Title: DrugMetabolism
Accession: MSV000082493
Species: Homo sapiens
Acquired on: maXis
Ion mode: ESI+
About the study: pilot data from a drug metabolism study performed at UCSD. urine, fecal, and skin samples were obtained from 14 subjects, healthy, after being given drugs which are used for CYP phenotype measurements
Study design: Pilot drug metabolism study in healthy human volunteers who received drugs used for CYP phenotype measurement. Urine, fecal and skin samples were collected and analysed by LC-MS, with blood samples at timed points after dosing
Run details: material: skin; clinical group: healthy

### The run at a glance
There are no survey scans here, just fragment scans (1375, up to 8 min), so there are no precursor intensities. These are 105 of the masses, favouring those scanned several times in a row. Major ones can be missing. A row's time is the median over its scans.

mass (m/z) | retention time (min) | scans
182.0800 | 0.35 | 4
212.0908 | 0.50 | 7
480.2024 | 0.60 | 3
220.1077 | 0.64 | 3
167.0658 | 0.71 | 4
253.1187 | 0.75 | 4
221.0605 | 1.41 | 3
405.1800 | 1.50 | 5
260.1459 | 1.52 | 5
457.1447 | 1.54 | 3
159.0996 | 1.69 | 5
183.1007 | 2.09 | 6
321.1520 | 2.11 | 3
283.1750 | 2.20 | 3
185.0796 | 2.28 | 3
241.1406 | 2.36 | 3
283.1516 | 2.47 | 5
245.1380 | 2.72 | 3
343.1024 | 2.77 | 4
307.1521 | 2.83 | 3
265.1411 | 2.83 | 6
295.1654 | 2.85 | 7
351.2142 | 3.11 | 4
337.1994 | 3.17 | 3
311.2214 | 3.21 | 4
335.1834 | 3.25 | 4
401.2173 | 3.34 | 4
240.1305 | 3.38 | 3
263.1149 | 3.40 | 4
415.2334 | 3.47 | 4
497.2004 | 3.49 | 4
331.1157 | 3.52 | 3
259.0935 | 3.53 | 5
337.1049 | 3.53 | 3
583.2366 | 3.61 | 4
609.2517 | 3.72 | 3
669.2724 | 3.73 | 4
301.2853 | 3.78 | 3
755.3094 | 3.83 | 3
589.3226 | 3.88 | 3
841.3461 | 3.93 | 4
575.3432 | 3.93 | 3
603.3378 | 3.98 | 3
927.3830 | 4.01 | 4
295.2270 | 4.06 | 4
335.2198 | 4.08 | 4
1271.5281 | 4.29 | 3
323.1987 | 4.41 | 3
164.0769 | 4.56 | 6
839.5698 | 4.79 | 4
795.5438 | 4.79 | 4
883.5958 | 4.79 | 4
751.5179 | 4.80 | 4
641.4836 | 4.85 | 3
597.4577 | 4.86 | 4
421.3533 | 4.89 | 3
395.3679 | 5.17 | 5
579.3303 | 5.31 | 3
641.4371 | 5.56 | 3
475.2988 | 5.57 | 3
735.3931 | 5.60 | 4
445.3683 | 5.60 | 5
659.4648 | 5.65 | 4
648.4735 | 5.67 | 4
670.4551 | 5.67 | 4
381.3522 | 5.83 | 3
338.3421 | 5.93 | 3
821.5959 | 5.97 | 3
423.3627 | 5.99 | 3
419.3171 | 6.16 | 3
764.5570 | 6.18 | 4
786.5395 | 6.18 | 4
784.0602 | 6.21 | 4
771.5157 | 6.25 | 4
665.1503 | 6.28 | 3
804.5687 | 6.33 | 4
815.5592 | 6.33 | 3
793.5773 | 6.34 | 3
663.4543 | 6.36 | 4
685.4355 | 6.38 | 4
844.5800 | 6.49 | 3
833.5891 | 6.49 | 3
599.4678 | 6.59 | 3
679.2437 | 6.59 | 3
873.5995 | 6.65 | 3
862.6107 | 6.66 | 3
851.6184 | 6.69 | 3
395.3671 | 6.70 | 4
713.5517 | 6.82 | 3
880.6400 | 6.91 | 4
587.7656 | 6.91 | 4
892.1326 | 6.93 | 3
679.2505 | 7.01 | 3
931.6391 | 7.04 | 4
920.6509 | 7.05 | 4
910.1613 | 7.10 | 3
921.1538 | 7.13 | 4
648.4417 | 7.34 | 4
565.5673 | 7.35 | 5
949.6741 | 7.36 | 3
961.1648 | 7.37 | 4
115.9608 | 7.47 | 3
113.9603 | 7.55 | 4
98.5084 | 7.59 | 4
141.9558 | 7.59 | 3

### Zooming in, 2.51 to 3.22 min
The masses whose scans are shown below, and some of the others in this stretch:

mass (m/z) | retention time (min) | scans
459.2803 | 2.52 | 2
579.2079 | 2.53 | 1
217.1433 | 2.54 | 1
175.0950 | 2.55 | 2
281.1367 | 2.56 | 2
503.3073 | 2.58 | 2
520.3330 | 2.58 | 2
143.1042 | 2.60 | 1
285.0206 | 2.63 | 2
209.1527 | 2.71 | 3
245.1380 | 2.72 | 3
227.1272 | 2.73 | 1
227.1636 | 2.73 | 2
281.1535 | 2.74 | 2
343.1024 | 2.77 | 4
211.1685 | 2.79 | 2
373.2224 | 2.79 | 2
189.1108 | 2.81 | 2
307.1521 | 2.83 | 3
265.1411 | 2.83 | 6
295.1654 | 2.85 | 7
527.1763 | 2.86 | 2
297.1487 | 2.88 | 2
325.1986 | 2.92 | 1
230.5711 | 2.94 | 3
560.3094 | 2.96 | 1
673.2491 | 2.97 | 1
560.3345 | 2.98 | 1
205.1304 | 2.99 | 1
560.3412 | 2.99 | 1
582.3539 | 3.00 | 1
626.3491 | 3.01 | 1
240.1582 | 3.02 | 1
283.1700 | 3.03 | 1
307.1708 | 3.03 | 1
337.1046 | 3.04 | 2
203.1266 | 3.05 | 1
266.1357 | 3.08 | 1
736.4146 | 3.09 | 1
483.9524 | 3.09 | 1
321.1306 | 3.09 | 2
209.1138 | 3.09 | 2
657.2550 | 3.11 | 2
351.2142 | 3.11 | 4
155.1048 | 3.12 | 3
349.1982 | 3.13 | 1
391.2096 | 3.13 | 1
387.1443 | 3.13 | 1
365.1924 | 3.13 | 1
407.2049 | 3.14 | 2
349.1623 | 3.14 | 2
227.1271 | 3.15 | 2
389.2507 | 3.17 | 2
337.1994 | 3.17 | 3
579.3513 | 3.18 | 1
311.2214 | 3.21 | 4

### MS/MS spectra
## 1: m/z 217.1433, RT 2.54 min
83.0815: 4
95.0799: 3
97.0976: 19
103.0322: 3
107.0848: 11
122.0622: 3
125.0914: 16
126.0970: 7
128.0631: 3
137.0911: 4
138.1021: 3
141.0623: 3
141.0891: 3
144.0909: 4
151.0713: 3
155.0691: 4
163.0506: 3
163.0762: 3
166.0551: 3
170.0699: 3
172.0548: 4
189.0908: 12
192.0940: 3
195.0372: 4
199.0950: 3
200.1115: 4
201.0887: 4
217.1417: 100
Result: Tentative composition C11H21O4+. This spectrum alone may not be enough to confirm it.

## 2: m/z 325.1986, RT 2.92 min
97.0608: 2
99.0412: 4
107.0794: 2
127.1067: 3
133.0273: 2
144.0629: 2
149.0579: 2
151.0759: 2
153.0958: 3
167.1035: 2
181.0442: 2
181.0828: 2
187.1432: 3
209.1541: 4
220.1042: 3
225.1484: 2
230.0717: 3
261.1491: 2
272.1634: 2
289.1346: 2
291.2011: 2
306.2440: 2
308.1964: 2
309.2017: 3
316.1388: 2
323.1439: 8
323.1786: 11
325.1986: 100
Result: Tentative composition C16H30NaO5+. A better scan would help confirm this.

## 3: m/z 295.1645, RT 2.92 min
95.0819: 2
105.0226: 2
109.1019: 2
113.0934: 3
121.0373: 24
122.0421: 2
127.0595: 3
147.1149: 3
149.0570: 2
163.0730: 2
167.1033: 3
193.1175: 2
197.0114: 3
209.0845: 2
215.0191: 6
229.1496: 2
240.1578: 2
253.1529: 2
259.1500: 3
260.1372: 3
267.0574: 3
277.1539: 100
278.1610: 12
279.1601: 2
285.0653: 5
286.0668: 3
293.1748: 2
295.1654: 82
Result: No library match. Tentative formulas, best first: C15H23N2O4+, score 0.87. Top candidate: [M+H]+ of C15H22N2O4. Mass differences fit H2O to 277.1539.

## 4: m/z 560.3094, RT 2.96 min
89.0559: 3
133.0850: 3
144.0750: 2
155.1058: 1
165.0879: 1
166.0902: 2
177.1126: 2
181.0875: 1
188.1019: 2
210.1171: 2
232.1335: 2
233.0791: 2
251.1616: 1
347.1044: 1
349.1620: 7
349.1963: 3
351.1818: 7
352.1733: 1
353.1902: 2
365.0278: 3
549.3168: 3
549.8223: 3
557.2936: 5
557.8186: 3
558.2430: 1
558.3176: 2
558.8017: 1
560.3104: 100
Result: Tentative composition C27H46NO11+. A better scan would help confirm this.

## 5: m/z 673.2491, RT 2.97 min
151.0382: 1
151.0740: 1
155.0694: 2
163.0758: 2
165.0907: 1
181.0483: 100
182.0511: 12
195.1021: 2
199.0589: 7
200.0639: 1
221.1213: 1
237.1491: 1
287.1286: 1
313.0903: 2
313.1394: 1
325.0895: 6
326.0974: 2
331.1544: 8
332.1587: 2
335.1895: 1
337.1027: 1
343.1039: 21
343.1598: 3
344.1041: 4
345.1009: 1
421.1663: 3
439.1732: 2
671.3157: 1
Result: Likely formula C34H40O14 ([M+H]+, ion C34H41O14+). (p = 0.88). Likely class: Tannins.
Peaks: m/z 343.1039 C15H19O9+; m/z 331.1544 C19H23O5+; m/z 325.0895 C15H17O8+; m/z 199.0589 C9H11O5+; m/z 181.0483 C9H9O4+

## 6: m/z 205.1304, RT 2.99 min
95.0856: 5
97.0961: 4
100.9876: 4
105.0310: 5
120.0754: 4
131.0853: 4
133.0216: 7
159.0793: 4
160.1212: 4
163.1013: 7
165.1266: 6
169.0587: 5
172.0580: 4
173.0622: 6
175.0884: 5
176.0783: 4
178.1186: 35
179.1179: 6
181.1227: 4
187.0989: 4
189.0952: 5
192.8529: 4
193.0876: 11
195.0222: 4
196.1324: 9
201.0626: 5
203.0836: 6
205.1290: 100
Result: The ion is C10H18N2NaO+. A better scan would help confirm this.

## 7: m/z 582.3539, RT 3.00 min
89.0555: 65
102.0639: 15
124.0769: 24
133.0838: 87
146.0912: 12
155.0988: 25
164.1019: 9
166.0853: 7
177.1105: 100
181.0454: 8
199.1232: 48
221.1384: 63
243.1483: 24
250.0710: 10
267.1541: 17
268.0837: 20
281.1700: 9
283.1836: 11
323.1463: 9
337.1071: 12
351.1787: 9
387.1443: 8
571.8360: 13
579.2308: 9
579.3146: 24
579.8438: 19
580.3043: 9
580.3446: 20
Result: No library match. Formula: undetermined. By mass alone: 124.0769 C7H10NO+.

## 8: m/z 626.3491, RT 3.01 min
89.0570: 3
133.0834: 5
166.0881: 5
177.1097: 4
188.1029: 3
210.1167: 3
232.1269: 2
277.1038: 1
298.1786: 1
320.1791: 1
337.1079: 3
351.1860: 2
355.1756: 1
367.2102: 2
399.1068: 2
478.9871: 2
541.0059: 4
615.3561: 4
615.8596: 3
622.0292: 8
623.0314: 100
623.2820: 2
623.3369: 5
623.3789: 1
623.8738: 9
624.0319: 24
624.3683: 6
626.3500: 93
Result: Tentative composition C32H52NO11+. A better scan would help confirm this. Much of the strong signal is not assigned to this ion.

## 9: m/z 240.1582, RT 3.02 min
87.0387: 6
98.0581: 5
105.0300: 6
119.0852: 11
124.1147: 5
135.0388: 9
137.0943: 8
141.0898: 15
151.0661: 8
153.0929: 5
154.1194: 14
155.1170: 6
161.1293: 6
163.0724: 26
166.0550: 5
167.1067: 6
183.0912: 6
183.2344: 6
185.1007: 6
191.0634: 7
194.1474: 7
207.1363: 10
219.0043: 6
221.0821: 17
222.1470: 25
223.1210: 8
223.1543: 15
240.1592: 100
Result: Tentative composition C13H22NO3+.

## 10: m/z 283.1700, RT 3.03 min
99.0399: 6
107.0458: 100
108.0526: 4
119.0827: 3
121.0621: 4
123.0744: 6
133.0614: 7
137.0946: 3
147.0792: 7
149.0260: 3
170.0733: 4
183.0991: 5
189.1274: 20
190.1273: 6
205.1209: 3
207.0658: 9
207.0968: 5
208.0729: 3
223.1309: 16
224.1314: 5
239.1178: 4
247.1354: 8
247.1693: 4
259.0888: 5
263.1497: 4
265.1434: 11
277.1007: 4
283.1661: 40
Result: Tentative composition C19H23O2+. A better scan would help confirm this. Much of the strong signal is not assigned to this ion.

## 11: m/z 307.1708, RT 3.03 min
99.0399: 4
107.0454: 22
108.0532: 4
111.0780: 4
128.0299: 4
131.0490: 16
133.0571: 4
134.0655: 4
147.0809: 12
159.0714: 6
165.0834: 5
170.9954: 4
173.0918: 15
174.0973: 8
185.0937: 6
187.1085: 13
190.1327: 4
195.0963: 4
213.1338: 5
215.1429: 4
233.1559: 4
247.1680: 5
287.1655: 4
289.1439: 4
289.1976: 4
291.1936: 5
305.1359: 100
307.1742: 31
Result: The ion is C21H23O2+. A better scan would help confirm this. Much of the strong signal is not assigned to this ion.

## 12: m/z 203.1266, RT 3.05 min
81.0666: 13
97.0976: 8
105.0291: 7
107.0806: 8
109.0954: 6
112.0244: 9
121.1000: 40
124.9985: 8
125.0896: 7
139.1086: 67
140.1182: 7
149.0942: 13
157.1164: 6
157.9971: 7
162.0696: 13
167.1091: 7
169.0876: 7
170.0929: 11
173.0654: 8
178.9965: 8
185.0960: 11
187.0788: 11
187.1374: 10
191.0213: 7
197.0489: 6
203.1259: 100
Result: Likely formula C10H18O4 ([M+H]+, ion C10H19O4+).

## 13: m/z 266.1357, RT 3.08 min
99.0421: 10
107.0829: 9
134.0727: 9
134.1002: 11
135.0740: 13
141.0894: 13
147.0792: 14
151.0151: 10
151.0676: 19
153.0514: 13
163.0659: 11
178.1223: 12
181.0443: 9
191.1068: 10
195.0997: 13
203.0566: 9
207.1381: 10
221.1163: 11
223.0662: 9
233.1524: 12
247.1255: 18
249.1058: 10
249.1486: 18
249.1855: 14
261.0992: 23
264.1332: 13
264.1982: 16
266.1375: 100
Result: Tentative composition C12H21NNaO4+. Another ion of the same compound would help confirm this.

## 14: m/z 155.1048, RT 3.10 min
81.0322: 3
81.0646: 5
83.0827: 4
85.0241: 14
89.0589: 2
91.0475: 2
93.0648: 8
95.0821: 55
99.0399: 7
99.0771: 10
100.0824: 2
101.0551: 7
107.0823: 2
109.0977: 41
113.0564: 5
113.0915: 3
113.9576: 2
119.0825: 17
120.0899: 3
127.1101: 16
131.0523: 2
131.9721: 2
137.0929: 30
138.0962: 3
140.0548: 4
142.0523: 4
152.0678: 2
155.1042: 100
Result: Tentative composition C9H15O2+. A better scan would help confirm this.

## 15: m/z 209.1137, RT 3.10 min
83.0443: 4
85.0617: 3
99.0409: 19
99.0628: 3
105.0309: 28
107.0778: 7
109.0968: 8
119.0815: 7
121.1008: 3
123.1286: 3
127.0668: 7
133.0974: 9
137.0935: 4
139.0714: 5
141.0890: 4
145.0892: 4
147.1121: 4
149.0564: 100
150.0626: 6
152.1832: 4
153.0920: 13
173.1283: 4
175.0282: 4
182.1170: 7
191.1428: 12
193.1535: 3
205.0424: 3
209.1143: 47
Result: Tentative composition C10H18NaO3+. A better scan would help confirm this. (p = 0.74).
Peaks: m/z 209.1143 C10H18NaO3+ precursor; m/z 153.0920 C9H13O2+; m/z 149.0564 C7H10NaO2+; m/z 139.0714 C6H12NaO2+; m/z 137.0935 C7H14NaO+; m/z 105.0309 C5H6NaO+; m/z 99.0409 C3H8NaO2+

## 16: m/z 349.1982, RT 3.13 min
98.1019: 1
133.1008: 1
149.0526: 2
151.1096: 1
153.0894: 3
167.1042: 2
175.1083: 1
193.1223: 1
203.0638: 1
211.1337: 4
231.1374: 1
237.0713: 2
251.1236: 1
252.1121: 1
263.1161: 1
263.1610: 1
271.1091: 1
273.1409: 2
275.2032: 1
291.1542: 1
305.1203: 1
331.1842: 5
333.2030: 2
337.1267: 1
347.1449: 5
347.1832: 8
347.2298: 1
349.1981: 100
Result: Tentative composition C20H29O5+. A better scan would help confirm this.

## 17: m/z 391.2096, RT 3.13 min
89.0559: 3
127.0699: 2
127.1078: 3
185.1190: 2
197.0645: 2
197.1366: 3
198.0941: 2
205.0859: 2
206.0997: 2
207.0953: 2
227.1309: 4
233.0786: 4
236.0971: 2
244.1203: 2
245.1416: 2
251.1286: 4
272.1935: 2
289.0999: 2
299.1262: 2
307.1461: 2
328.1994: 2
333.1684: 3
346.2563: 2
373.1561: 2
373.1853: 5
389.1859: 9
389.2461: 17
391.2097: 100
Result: Tentative composition C20H32NaO6+. A better scan would help confirm this.

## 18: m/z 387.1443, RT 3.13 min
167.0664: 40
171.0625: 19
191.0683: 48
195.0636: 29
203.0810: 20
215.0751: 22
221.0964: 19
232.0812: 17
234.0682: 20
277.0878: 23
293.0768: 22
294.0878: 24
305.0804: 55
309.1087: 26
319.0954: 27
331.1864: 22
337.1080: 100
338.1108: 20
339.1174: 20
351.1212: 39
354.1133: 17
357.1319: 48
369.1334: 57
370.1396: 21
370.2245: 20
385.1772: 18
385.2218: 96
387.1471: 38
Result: Likely formula C21H22O7 ([M+H]+, ion C21H23O7+). (p = 0.75).
Candidates for C21H22O7 [M+H]+, with the chance of each: COc1cc(C2Oc3c(OC)cc(C=CC=O)cc3C2CO)cc(OC)c1O: 0.22; not listed: 0.78
Peaks: m/z 369.1334 C21H21O6+; m/z 357.1319 C20H21O6+; m/z 351.1212 C21H19O5+; m/z 337.1080 C20H17O5+; m/z 319.0954 C20H15O4+; m/z 309.1087 C19H17O4+; m/z 305.0804 C19H13O4+; m/z 293.0768 C18H13O4+; m/z 221.0964 C16H13O+; m/z 195.0636 C10H11O4+; m/z 191.0683 C11H11O3+

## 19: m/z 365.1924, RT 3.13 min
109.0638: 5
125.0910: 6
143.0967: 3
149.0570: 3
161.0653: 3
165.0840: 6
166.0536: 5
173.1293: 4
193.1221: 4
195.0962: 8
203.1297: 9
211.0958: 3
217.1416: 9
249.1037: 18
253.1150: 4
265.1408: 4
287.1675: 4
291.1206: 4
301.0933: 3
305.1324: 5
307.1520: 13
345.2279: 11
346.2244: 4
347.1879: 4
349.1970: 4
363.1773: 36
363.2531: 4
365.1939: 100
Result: Tentative composition C20H29O6+. A better scan would help confirm this.

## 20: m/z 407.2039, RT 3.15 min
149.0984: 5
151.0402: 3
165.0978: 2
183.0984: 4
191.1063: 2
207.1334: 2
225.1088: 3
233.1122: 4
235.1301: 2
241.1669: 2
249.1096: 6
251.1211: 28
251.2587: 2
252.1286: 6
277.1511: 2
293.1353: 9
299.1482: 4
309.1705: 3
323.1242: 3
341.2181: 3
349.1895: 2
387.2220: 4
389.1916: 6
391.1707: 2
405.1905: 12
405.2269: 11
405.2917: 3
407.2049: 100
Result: Tentative composition C22H31O7+. A better scan would help confirm this.

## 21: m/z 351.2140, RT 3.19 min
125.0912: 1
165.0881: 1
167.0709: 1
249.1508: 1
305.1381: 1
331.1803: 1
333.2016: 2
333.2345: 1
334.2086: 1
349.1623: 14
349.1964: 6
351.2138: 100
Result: Tentative composition C18H32NaO5+. A better scan would help confirm this.

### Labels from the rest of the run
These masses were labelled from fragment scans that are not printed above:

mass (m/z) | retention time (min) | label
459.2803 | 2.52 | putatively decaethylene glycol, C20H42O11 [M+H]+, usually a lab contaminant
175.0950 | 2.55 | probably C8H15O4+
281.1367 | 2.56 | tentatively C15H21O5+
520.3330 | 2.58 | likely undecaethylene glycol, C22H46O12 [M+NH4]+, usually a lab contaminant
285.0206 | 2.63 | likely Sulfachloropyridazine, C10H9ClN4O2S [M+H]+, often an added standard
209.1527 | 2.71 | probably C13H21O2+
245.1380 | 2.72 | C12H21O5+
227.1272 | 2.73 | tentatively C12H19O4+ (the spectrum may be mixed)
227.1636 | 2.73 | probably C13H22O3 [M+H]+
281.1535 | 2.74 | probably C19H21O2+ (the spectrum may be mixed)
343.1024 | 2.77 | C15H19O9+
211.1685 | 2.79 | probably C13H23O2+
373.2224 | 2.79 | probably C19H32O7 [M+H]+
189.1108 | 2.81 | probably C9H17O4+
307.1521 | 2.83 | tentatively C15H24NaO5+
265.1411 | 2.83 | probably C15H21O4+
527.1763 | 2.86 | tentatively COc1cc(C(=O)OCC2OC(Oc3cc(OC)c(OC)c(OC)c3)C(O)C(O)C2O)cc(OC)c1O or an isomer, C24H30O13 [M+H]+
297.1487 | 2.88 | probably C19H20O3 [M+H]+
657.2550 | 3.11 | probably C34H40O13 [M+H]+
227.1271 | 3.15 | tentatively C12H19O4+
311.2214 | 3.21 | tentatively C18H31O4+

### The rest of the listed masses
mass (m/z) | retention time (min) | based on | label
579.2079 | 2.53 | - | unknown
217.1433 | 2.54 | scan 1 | tentatively C11H21O4+
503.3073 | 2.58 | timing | probably [M+H]+ of the molecule that gives 520.3330 (likely undecaethylene glycol), usually a lab contaminant
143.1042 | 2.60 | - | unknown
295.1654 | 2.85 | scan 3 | unknown
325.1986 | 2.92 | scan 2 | tentatively C16H30NaO5+
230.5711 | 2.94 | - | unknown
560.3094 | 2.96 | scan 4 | tentatively C27H46NO11+, in a PEG-type series, so probably a contaminant
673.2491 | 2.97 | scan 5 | probably C34H40O14 [M+H]+
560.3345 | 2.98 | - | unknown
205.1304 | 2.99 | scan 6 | probably C10H18N2NaO+
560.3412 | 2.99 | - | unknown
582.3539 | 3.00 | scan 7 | unknown
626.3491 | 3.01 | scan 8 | tentatively C32H52NO11+ (the spectrum may be mixed), in a PEG-type series, so probably a contaminant
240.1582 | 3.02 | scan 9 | tentatively C13H22NO3+
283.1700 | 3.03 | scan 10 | tentatively C19H23O2+ (the spectrum may be mixed)
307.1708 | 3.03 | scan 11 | probably C21H23O2+ (the spectrum may be mixed)
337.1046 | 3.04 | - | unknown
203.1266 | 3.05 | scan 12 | probably C10H18O4 [M+H]+
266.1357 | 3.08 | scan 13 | tentatively C12H21NNaO4+
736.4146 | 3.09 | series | likely an ethoxylated polymer, one of a series with steps of C2H4O
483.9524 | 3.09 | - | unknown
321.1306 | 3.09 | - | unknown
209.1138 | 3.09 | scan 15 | tentatively C10H18NaO3+
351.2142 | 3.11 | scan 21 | tentatively C18H32NaO5+
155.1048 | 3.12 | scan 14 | tentatively C9H15O2+
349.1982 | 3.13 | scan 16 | tentatively C20H29O5+
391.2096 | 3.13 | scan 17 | tentatively C20H32NaO6+
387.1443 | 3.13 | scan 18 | probably C21H22O7 [M+H]+
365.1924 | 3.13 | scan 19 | tentatively C20H29O6+
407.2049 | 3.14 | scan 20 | tentatively C22H31O7+
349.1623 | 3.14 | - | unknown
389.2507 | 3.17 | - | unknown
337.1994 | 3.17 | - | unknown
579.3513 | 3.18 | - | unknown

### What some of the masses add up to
- At 2.58 min, 2 masses probably come from one molecule, likely undecaethylene glycol (C22H46O12), usually a lab contaminant: 520.3330 [M+NH4]+ and 503.3073 [M+H]+.